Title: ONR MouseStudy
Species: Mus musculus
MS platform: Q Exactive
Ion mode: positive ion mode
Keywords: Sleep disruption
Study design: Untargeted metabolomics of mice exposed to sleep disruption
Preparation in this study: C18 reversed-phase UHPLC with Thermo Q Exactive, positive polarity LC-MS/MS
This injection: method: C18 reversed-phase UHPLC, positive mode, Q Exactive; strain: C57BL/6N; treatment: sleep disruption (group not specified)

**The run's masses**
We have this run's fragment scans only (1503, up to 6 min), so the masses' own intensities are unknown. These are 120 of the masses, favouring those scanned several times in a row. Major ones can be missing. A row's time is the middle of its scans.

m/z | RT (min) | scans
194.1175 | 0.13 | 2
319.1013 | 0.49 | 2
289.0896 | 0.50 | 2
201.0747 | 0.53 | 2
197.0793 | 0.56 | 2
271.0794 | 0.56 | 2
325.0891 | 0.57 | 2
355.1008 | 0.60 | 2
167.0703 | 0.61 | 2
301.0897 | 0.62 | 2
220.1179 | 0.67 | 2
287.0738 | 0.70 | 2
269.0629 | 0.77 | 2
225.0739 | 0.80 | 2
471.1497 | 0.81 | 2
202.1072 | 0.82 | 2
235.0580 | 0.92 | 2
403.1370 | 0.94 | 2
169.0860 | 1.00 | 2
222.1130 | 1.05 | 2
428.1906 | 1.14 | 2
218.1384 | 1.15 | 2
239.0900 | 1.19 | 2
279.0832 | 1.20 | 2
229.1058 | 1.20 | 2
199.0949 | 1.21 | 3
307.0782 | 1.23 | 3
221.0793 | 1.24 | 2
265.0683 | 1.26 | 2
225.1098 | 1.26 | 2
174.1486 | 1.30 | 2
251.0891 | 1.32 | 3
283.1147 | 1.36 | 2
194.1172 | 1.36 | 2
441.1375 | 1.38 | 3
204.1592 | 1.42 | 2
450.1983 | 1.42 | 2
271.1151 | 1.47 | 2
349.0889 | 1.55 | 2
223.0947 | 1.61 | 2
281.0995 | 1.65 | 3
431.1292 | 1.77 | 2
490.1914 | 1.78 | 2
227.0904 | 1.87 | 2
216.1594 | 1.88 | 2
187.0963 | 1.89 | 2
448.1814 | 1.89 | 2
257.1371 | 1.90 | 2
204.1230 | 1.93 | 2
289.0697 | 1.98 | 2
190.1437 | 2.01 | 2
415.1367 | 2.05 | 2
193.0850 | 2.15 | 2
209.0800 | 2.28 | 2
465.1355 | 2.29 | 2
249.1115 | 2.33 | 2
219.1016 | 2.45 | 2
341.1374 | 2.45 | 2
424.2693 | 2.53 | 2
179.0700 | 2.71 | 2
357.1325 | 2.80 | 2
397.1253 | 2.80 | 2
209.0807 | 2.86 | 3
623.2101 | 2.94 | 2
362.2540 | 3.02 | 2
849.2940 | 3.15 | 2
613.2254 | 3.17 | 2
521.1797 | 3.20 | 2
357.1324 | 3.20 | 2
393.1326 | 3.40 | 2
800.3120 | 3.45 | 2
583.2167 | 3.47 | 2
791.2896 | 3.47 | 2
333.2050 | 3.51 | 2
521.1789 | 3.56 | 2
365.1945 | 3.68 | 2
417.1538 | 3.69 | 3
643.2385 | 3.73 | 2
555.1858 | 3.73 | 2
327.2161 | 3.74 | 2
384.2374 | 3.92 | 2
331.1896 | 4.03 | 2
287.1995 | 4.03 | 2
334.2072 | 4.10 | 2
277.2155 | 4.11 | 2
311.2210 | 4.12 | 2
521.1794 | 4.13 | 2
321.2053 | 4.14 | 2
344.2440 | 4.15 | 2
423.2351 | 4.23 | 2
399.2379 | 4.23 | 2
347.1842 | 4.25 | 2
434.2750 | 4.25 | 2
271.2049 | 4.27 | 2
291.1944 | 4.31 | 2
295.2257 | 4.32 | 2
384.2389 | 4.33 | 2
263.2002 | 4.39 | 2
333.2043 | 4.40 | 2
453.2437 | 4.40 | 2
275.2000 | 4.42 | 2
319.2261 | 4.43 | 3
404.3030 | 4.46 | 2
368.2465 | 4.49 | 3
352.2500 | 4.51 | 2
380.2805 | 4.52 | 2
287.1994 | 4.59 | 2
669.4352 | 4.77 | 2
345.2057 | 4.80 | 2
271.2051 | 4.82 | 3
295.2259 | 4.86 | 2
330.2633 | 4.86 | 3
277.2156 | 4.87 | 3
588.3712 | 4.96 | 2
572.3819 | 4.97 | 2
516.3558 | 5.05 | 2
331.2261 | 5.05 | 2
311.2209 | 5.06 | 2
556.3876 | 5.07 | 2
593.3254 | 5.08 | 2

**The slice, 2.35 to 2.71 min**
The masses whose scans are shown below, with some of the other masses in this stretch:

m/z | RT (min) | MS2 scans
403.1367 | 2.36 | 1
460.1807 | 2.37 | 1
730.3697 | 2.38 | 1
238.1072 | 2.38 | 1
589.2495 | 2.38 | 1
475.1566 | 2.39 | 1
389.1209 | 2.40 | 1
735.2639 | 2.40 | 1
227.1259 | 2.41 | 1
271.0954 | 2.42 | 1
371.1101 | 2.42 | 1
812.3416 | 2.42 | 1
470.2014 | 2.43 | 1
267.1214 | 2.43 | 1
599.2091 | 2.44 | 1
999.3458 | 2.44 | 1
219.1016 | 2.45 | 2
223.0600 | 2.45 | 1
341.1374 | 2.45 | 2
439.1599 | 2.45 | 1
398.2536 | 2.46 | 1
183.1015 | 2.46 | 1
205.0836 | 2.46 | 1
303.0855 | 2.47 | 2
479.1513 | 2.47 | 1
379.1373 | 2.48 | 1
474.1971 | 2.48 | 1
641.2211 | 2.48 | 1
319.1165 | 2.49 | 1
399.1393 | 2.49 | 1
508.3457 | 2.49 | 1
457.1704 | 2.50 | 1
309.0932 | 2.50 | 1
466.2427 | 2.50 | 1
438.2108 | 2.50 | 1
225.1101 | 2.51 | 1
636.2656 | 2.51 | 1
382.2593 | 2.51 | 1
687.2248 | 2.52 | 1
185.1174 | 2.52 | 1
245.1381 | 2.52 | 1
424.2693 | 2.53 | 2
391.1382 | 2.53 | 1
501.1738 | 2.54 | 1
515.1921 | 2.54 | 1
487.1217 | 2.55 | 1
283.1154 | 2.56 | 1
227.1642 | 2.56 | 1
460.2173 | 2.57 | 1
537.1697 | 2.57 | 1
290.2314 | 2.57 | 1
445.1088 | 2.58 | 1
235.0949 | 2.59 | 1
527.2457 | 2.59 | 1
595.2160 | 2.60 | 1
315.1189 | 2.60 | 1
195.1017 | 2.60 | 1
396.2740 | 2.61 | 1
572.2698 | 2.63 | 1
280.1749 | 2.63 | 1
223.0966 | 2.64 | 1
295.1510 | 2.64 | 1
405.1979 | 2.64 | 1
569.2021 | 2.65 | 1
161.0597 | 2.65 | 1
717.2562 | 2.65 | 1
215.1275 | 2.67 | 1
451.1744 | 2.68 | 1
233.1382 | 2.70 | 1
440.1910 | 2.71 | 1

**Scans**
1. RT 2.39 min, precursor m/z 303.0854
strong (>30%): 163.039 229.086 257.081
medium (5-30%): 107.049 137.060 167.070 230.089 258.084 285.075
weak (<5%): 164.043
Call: Ion C16H15O6+, likely [M+H]+ of C16H14O6; structure open. (p = 0.99).
Peak formulas, by exact mass:
285.075 C16H13O5+ (loss of H2O)
257.081 C15H13O4+ (loss of CH2O2)
229.086 C14H13O3+ (loss of C2H2O3)
167.070 C9H11O3+
163.039 C9H7O3+
137.060 C8H9O2+
107.049 C7H7O+

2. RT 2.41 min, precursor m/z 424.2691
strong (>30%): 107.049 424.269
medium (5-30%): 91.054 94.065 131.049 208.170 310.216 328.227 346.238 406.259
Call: Composition C23H38NO6+; not identified further. (p = 1.00).
Peak formulas, by exact mass:
424.269 C23H38NO6+ precursor
406.259 C23H36NO5+ (loss of H2O)
346.238 C21H32NO3+ (loss of C2H6O3)
328.227 C21H30NO2+
310.216 C21H28NO+
208.170 C13H22NO+
131.049 C9H7O+
107.049 C7H7O+
94.065 C6H8N+
91.054 C7H7+

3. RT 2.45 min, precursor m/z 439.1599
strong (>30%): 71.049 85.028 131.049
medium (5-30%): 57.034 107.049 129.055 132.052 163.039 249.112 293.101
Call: [M+H-H2O]+ of C21H28O11; a weak lead is CC1OC(OCC2OC(OC(=O)C=Cc3ccccc3)C(O)C(O)C2O)C(O)C(O)C1O or something close to it. (p = 0.52).
Peak formulas, by exact mass:
293.101 C15H17O6+
249.112 C14H17O4+
163.039 C9H7O3+
131.049 C9H7O+
129.055 C6H9O3+
107.049 C7H7O+
85.028 C4H5O2+
71.049 C4H7O+
57.034 C3H5O+
Possible structures for C21H28O11 [M+H-H2O]+ (probability):
CC1OC(OCC2OC(OC(=O)C=Cc3ccccc3)C(O)C(O)C2O)C(O)C(O)C1O (0.34)
not listed (0.66)

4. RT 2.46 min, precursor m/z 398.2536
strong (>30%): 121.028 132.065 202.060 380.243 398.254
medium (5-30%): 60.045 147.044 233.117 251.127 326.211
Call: Tentative composition C21H36NO6+. (p = 0.59).
Peak formulas, by exact mass:
398.254 C21H36NO6+ precursor
380.243 C21H34NO5+ (loss of H2O)
326.211 C21H28NO2+
251.127 C14H19O4+
147.044 C9H7O2+
132.065 C5H10NO3+
121.028 C7H5O2+
60.045 C2H6NO+

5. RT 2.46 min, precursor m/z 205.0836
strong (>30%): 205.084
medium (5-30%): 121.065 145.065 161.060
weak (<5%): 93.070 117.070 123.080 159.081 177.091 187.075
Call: Tentative composition C10H14NaO3+. This scan alone may not settle the call. (p = 0.81).
Peak formulas, by exact mass:
205.084 C10H14NaO3+ precursor
145.065 C10H9O+
123.080 C8H11O+ (loss of C2H3NaO2)
121.065 C8H9O+ (loss of C2H5NaO2)
117.070 C9H9+
93.070 C7H9+

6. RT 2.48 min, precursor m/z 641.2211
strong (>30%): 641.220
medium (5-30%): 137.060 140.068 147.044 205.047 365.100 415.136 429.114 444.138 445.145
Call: [M+Na]+ of C31H38O13; a weak lead is COc1cc(C(O)C(CO)Oc2c(OC)cc(C3Oc4c(OC)cc(C(O)C(O)CO)cc4C3CO)cc2OC)ccc1O or something close to it. This ion alone may not settle the call. (p = 0.51).
Peak formulas, by exact mass:
641.220 C31H38NaO13+ precursor
429.114 C20H22NaO9+
205.047 C9H10NaO4+
147.044 C9H7O2+
137.060 C8H9O2+

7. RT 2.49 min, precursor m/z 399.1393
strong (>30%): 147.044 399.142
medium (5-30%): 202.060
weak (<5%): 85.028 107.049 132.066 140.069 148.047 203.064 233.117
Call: Ion C20H24NaO7+, likely [M+Na]+ of C20H24O7; structure open. This scan alone may not settle the call. (p = 0.81).
Peak formulas, by exact mass:
399.142 C20H24NaO7+ precursor
233.117 C14H17O3+
202.060 C10H11NaO3+•
147.044 C9H7O2+
107.049 C7H7O+
85.028 C4H5O2+
Possible structures for C20H24O7 [M+Na]+ (probability):
COc1cc(C(O)C(CO)Oc2ccc(C=CCO)cc2OC)ccc1O (0.28)
not listed (0.72)

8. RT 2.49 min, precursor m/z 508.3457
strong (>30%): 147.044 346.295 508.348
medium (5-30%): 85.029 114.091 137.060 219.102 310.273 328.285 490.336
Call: Mass differences fit H2O to 490.336. Tentative formulas, best first: C29H50NO4S+, score 0.72. The first would be C29H49NO4S as [M+H]+. Under C29H50NO4S+: fragment formulas: 490.336 C29H48NO3S+, 346.295 C19H40NO4+, 328.285 C19H38NO3+, 310.273 C19H36NO2+, 219.102 C13H15O3+, 147.044 C9H7O2+, 137.060 C8H9O2+, 114.091 C6H12NO+, 85.029 C4H5O2+. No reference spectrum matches.

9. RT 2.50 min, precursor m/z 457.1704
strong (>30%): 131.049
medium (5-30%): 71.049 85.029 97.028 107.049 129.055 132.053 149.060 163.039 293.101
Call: Comes out with scan 3, and together they fit one molecule, C21H28O11, as [M+H-H2O]+ there and [M+H]+ here. So this ion is probably C21H29O11+.
Peak formulas, by exact mass:
293.101 C15H17O6+
163.039 C9H7O3+
149.060 C9H9O2+
131.049 C9H7O+
129.055 C6H9O3+
107.049 C7H7O+
97.028 C5H5O2+
85.029 C4H5O2+
71.049 C4H7O+

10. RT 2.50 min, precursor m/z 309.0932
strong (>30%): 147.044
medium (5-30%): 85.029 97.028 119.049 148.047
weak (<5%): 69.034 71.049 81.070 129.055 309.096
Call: Small ions: 85.029 C4H5O2+. Tentative formulas, best first: C13H18NaO7+, score 0.16. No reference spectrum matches.

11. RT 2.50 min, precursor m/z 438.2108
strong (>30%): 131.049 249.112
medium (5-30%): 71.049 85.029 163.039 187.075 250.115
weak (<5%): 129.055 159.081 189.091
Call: [M+NH4]+ of C22H28O8, probably Lyoniresinol, COc1cc(C2c3c(cc(OC)c(O)c3OC)CC(CO)C2CO)cc(OC)c1O. (p = 0.73).
Peak formulas, by exact mass:
249.112 C14H17O4+
187.075 C12H11O2+
163.039 C9H7O3+
131.049 C9H7O+
85.029 C4H5O2+
71.049 C4H7O+
Possible structures for C22H28O8 [M+NH4]+ (probability):
Lyoniresinol, COc1cc(C2c3c(cc(OC)c(O)c3OC)CC(CO)C2CO)cc(OC)c1O (0.73)
COc1cc(C2c3c(cc(OC)c(OC)c3O)CC(CO)C2CO)cc(OC)c1O (0.05)
not listed (0.22)

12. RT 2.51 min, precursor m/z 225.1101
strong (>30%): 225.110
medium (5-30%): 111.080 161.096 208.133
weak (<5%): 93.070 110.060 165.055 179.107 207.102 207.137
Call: No formula scored well. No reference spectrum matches.

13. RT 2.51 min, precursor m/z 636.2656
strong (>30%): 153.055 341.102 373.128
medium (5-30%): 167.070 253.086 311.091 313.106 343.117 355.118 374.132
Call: Elutes with scan 6, and together they fit one molecule, C31H38O13, as [M+Na]+ there and [M+NH4]+ here. [M+NH4]+ of C31H38O13; a weak lead is COc1cc(C(O)C(CO)Oc2c(OC)cc(C3Oc4c(OC)cc(C(O)C(O)CO)cc4C3CO)cc2OC)ccc1O or something close to it. (p = 0.52).
Peak formulas, by exact mass:
373.128 C20H21O7+
355.118 C20H19O6+
343.117 C19H19O6+
341.102 C19H17O6+
313.106 C18H17O5+
311.091 C18H15O5+
253.086 C16H13O3+
167.070 C9H11O3+
153.055 C8H9O3+
Possible structures for C31H38O13 [M+NH4]+ (probability):
COc1cc(C(O)C(CO)Oc2c(OC)cc(C3Oc4c(OC)cc(C(O)C(O)CO)cc4C3CO)cc2OC)ccc1O (0.32)
not listed (0.68)

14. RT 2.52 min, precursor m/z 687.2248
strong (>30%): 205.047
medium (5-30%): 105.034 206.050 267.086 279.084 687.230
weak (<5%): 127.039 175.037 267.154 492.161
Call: Tentative composition C32H40NaO15+. (p = 0.53).
Peak formulas, by exact mass:
687.230 C32H40NaO15+ precursor
279.084 C12H16NaO6+
267.086 C13H15O6+
205.047 C9H10NaO4+
105.034 C7H5O+

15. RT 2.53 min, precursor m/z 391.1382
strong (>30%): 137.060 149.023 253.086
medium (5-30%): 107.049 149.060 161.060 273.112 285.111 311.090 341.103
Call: Ion C20H23O8+, likely [M+H]+ of C20H22O8; structure open. (p = 0.75).
Peak formulas, by exact mass:
341.103 C19H17O6+
311.090 C18H15O5+
285.111 C17H17O4+
273.112 C16H17O4+
253.086 C16H13O3+
161.060 C10H9O2+
149.060 C9H9O2+
149.023 C8H5O3+
137.060 C8H9O2+
107.049 C7H7O+
Possible structures for C20H22O8 [M+H]+ (probability):
COc1cc(C2Oc3c(OC)cc(C(=O)C(O)CO)cc3C2CO)ccc1O (0.14)
not listed (0.86)

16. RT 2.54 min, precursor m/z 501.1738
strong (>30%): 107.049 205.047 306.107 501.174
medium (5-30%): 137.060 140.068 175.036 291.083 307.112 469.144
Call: Tentative composition C24H30NaO10+. This scan alone may not settle the call. (p = 0.71).
Peak formulas, by exact mass:
501.174 C24H30NaO10+ precursor
469.144 C23H26NaO9+ (loss of CH4O)
306.107 C14H19NaO6+•
291.083 C13H16NaO6+
205.047 C9H10NaO4+
175.036 C8H8NaO3+
137.060 C8H9O2+
107.049 C7H7O+

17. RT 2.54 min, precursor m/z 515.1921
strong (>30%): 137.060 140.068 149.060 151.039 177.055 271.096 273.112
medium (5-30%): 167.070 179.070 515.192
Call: Ion C27H31O10+, likely [M+H]+ of C27H30O10; structure open. (p = 0.79).
Peak formulas, by exact mass:
515.192 C27H31O10+ precursor
273.112 C16H17O4+
271.096 C16H15O4+
179.070 C10H11O3+
177.055 C10H9O3+
167.070 C9H11O3+
151.039 C8H7O3+
149.060 C9H9O2+
137.060 C8H9O2+
Possible structures for C27H30O10 [M+H]+ (probability):
COc1cc(C(CO)C(=O)c2ccc(OC(CO)C(O)c3ccc(O)c(OC)c3)c(OC)c2)ccc1O (0.34)
not listed (0.66)

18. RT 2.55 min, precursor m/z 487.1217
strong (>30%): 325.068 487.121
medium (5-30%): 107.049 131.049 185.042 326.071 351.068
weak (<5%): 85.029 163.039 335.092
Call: [M+Na]+ of C22H24O11; a weak lead is COc1cc(OC2OC(CO)C(O)C(O)C2O)c2c(c1)OC(c1ccc(O)cc1)C(O)C2=O or something close to it. (p = 0.51). Class: Flavonoids.
Peak formulas, by exact mass:
487.121 C22H24NaO11+ precursor
351.068 C14H16NaO9+
335.092 C20H15O5+
325.068 C16H14NaO6+
185.042 C6H10NaO5+
163.039 C9H7O3+
131.049 C9H7O+
107.049 C7H7O+
85.029 C4H5O2+

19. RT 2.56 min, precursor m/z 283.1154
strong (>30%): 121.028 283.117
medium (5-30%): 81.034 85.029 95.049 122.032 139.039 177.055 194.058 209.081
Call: Tentative formulas, best first: C14H19O6+, score 0.64. The first would be C14H18O6 as [M+H]+. Under C14H19O6+: peaks explained: 209.081 C11H13O4+, 177.055 C10H9O3+, 139.039 C7H7O3+, 121.028 C7H5O2+, 95.049 C6H7O+, 85.029 C4H5O2+, 81.034 C5H5O+. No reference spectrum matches.

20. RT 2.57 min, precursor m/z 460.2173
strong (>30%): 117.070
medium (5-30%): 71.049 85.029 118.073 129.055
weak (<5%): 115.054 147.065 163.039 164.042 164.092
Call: [M+NH4]+ of C21H30O10; a weak lead is CC1OC(OCC2OC(OCC=Cc3ccccc3)C(O)C(O)C2O)C(O)C(O)C1O or something close to it. (p = 0.52).
Peak formulas, by exact mass:
163.039 C9H7O3+
129.055 C6H9O3+
117.070 C9H9+
85.029 C4H5O2+
71.049 C4H7O+
Possible structures for C21H30O10 [M+NH4]+ (probability):
CC1OC(OCC2OC(OCC=Cc3ccccc3)C(O)C(O)C2O)C(O)C(O)C1O (0.33)
not listed (0.67)

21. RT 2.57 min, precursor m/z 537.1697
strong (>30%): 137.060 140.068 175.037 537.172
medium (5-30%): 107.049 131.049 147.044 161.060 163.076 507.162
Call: Ion C27H30NaO10+, likely [M+Na]+ of C27H30O10; structure open. (p = 0.84).
Peak formulas, by exact mass:
537.172 C27H30NaO10+ precursor
507.162 C26H28NaO9+ (loss of CH2O)
175.037 C8H8NaO3+
163.076 C10H11O2+
161.060 C10H9O2+
147.044 C9H7O2+
137.060 C8H9O2+
131.049 C9H7O+
107.049 C7H7O+
Possible structures for C27H30O10 [M+Na]+ (probability):
COc1cc(C(CO)C(=O)c2ccc(OC(CO)C(O)c3ccc(O)c(OC)c3)c(OC)c2)ccc1O (0.42)
not listed (0.58)

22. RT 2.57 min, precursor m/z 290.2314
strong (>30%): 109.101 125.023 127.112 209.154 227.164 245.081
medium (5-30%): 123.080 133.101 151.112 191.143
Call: Ion C15H32NO4+, likely [M+NH4]+ of C15H28O4; structure open. This scan alone may not settle the call. (p = 0.78).
Peak formulas, by exact mass:
227.164 C13H23O3+
209.154 C13H21O2+
191.143 C13H19O+
151.112 C10H15O+
133.101 C10H13+
127.112 C8H15O+
123.080 C8H11O+
109.101 C8H13+

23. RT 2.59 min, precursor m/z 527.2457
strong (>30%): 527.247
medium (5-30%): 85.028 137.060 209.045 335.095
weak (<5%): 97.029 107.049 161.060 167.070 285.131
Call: Ion C24H40NaO11+, likely [M+Na]+ of C24H40O11; structure open. This scan alone may not settle the call. (p = 0.89).
Peak formulas, by exact mass:
527.247 C24H40NaO11+ precursor
335.095 C11H20NaO10+
209.045 C10H9O5+
167.070 C9H11O3+
161.060 C10H9O2+
137.060 C8H9O2+
107.049 C7H7O+
97.029 C5H5O2+
85.028 C4H5O2+

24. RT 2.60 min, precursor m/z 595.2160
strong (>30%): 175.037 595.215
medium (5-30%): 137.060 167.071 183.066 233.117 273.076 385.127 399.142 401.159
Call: Ion C30H36NaO11+, likely [M+Na]+ of C30H36O11; structure open. This scan alone may not settle the call. (p = 0.85).
Peak formulas, by exact mass:
595.215 C30H36NaO11+ precursor
273.076 C15H13O5+
233.117 C14H17O3+
183.066 C9H11O4+
175.037 C8H8NaO3+
167.071 C9H11O3+
137.060 C8H9O2+
Possible structures for C30H36O11 [M+Na]+ (probability):
COc1cc(C(O)C(CO)Oc2ccc(C(O)C(CO)Oc3ccc(C=CCO)cc3OC)cc2OC)ccc1O (in silico) (0.10)
COc1cc(C(O)C(CO)Oc2c(OC)cc(C3Oc4c(O)cc(CCCO)cc4C3CO)cc2OC)ccc1O (in silico) (0.05)
COc1cc(C(O)C(CO)Oc2ccc(C3OC(c4ccc(O)c(OC)c4)C(CO)C3CO)cc2OC)ccc1O (0.03)
not listed (0.82)

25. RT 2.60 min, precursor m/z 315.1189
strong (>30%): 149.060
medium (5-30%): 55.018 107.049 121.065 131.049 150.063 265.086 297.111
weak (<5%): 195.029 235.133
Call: Small ions: 55.018 C3H3O+. Tentative formulas, best first: C13H19N2O7+, score 0.22. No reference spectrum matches.

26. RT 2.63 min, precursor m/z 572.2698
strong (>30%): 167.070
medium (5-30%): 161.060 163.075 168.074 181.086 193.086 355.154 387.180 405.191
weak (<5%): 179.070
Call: [M+NH4]+ of C27H38O12; a weak lead is Ssioriside, COc1cc(CC(CO)C(COC2OCC(O)C(O)C2O)Cc2cc(OC)c(O)c(OC)c2)cc(OC)c1O or something close to it. (p = 0.69). Class: Lignan glycosides.
Peak formulas, by exact mass:
405.191 C22H29O7+
193.086 C11H13O3+
181.086 C10H13O3+
179.070 C10H11O3+
167.070 C9H11O3+
163.075 C10H11O2+
161.060 C10H9O2+

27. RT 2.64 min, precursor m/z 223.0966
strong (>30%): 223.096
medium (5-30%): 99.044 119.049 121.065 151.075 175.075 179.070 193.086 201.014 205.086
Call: Ion C12H15O4+, likely [M+H]+ of C12H14O4; structure open. (p = 0.75).
Peak formulas, by exact mass:
223.096 C12H15O4+ precursor
205.086 C12H13O3+ (loss of H2O)
193.086 C11H13O3+ (loss of CH2O)
179.070 C10H11O3+ (loss of C2H4O)
175.075 C11H11O2+ (loss of CH4O2)
151.075 C9H11O2+ (loss of C3H4O2)
121.065 C8H9O+
119.049 C8H7O+
99.044 C5H7O2+

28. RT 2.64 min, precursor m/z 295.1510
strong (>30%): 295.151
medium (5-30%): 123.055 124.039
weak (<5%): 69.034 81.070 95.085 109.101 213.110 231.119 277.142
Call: Tentative composition C14H24NaO5+. This ion alone may not settle the call. (p = 0.89).
Peak formulas, by exact mass:
295.151 C14H24NaO5+ precursor
277.142 C14H22NaO4+ (loss of H2O)
213.110 C9H18NaO4+ (loss of C5H6O)
109.101 C8H13+
95.085 C7H11+
81.070 C6H9+
69.034 C4H5O+

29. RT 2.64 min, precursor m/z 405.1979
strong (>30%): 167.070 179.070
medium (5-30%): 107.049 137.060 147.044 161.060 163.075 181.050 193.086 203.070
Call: No formula scored well. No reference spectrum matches.

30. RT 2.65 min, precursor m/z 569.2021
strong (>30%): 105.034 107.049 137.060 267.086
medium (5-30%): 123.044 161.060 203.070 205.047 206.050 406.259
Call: No formula scored well. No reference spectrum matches.

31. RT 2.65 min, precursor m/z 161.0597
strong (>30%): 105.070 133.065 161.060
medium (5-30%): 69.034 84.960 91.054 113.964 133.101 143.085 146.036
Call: [M+H-H2O]+ of C10H10O3; best candidate, uncertain: 2-Methoxycinnamic acid, COc1ccccc1C=CC(=O)O. (p = 0.61). Class: Cinnamic acids and derivatives.
Peak formulas, by exact mass:
161.060 C10H9O2+ precursor
146.036 C9H6O2+•
133.065 C9H9O+ (loss of CO)
105.070 C8H9+ (loss of C2O2)
91.054 C7H7+ (loss of C3H2O2)
69.034 C4H5O+ (loss of C6H4O)
Possible structures for C10H10O3 [M+H-H2O]+ (probability):
2-Methoxycinnamic acid, COc1ccccc1C=CC(=O)O (0.61)
Coniferyl aldehyde, COc1cc(C=CC=O)ccc1O (0.08)
2-ethenyl-6-methoxybenzoic acid, C=Cc1cccc(OC)c1C(=O)O (0.03)
3-(methoxymethylidene)-1-benzofuran-2-ol, COC=C1c2ccccc2OC1O (0.03)
not listed (0.25)

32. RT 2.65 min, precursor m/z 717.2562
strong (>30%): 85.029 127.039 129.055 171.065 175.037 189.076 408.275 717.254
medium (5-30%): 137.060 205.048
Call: Small ions: 85.029 C4H5O2+. No formula scored well. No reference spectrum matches.

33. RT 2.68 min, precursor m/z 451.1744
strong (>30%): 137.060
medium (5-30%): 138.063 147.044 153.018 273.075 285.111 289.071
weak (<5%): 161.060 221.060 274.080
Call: Ion C26H27O7+, likely [M+H]+ of C26H26O7; structure open. (p = 0.80).
Peak formulas, by exact mass:
289.071 C15H13O6+
285.111 C17H17O4+
273.075 C15H13O5+
221.060 C15H9O2+
161.060 C10H9O2+
153.018 C7H5O4+
147.044 C9H7O2+
137.060 C8H9O2+
Possible structures for C26H26O7 [M+H]+ (probability):
COc1cc(C2Oc3cc(OCCO)c4c(c3CC2O)CCc2cc(O)ccc2-4)ccc1O (0.50)
not listed (0.50)

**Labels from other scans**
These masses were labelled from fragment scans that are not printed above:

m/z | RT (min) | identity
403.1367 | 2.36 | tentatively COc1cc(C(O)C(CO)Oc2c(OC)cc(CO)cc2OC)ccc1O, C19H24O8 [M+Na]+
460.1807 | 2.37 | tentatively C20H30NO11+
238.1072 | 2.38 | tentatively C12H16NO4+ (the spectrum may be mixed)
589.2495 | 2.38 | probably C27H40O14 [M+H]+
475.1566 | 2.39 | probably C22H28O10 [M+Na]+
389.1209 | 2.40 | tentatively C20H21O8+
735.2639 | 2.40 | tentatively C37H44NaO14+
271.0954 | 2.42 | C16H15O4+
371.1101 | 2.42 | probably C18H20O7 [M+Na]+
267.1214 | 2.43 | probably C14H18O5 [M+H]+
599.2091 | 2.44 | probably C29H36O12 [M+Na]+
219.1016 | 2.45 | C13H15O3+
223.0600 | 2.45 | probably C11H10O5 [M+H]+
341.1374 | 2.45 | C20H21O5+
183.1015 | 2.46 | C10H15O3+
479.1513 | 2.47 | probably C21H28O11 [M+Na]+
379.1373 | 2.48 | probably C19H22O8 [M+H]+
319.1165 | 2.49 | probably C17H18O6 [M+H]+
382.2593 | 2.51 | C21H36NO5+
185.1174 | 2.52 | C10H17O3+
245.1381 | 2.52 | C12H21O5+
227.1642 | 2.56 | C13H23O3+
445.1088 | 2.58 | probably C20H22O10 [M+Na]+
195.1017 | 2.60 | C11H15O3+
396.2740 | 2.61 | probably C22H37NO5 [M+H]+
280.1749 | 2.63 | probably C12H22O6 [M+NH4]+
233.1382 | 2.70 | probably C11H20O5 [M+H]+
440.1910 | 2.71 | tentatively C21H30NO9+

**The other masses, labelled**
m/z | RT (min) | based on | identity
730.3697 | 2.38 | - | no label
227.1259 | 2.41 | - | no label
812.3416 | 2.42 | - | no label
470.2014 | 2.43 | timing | probably [M+NH4]+ of the molecule that gives 475.1566 (C22H28O10)
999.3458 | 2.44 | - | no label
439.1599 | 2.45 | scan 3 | tentatively CC1OC(OCC2OC(OC(=O)C=Cc3ccccc3)C(O)C(O)C2O)C(O)C(O)C1O or an isomer, C21H28O11 [M+H-H2O]+
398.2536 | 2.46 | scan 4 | tentatively C21H36NO6+
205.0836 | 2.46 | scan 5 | tentatively C10H14NaO3+
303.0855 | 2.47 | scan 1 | probably C16H14O6 [M+H]+
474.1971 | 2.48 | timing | probably [M+NH4]+ of the molecule that gives 439.1599 (C21H28O11)
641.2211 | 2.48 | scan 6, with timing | probably [M+Na]+ of the molecule that gives 636.2656 (C31H38O13)
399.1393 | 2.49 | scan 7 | probably C20H24O7 [M+Na]+
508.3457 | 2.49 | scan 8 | no label
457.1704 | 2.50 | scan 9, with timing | probably [M+H]+ of the molecule that gives 439.1599 (C21H28O11)
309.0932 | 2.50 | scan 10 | no label
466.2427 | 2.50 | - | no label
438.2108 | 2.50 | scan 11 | likely Lyoniresinol, C22H28O8 [M+NH4]+
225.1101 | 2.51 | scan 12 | no label
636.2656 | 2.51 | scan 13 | tentatively COc1cc(C(O)C(CO)Oc2c(OC)cc(C3Oc4c(OC)cc(C(O)C(O)CO)cc4C3CO)cc2OC)ccc1O or an isomer, C31H38O13 [M+NH4]+
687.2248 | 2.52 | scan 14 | tentatively C32H40NaO15+
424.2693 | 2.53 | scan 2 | C23H38NO6+
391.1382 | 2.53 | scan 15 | probably C20H22O8 [M+H]+
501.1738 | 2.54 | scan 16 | tentatively C24H30NaO10+
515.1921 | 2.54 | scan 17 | probably C27H30O10 [M+H]+
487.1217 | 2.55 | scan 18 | tentatively COc1cc(OC2OC(CO)C(O)C(O)C2O)c2c(c1)OC(c1ccc(O)cc1)C(O)C2=O or an isomer, C22H24O11 [M+Na]+
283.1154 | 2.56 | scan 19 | no label
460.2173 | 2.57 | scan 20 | tentatively CC1OC(OCC2OC(OCC=Cc3ccccc3)C(O)C(O)C2O)C(O)C(O)C1O or an isomer, C21H30O10 [M+NH4]+
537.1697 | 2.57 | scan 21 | probably C27H30O10 [M+Na]+
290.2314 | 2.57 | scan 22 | probably C15H28O4 [M+NH4]+
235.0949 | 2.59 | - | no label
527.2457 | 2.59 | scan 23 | probably C24H40O11 [M+Na]+
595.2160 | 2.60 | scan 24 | probably C30H36O11 [M+Na]+
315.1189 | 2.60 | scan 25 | no label
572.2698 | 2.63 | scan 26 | tentatively Ssioriside or an isomer, C27H38O12 [M+NH4]+
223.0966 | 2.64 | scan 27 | probably C12H14O4 [M+H]+
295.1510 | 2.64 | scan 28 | tentatively C14H24NaO5+
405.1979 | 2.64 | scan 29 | no label
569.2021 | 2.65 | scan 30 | no label
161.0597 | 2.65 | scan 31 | tentatively 2-Methoxycinnamic acid, C10H10O3 [M+H-H2O]+
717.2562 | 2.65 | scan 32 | no label
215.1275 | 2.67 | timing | probably [M+H-H2O]+ of the molecule that gives 233.1382 (C11H20O5)
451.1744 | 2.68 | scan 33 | probably C26H26O7 [M+H]+

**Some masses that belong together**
- At 2.39 min, 2 masses probably come from one molecule, C22H28O10: 475.1566 [M+Na]+ and 470.2014 [M+NH4]+.
- At 2.45 min, 3 masses probably come from one molecule, tentatively CC1OC(OCC2OC(OC(=O)C=Cc3ccccc3)C(O)C(O)C2O)C(O)C(O)C1O or an isomer (C21H28O11): 439.1599 [M+H-H2O]+, 457.1704 [M+H]+ and 474.1971 [M+NH4]+.
- At 2.51 min, 2 masses probably come from one molecule, tentatively COc1cc(C(O)C(CO)Oc2c(OC)cc(C3Oc4c(OC)cc(C(O)C(O)CO)cc4C3CO)cc2OC)ccc1O or an isomer (C31H38O13): 636.2656 [M+NH4]+ and 641.2211 [M+Na]+.
- At 2.70 min, 2 masses probably come from one molecule, C11H20O5: 233.1382 [M+H]+ and 215.1275 [M+H-H2O]+.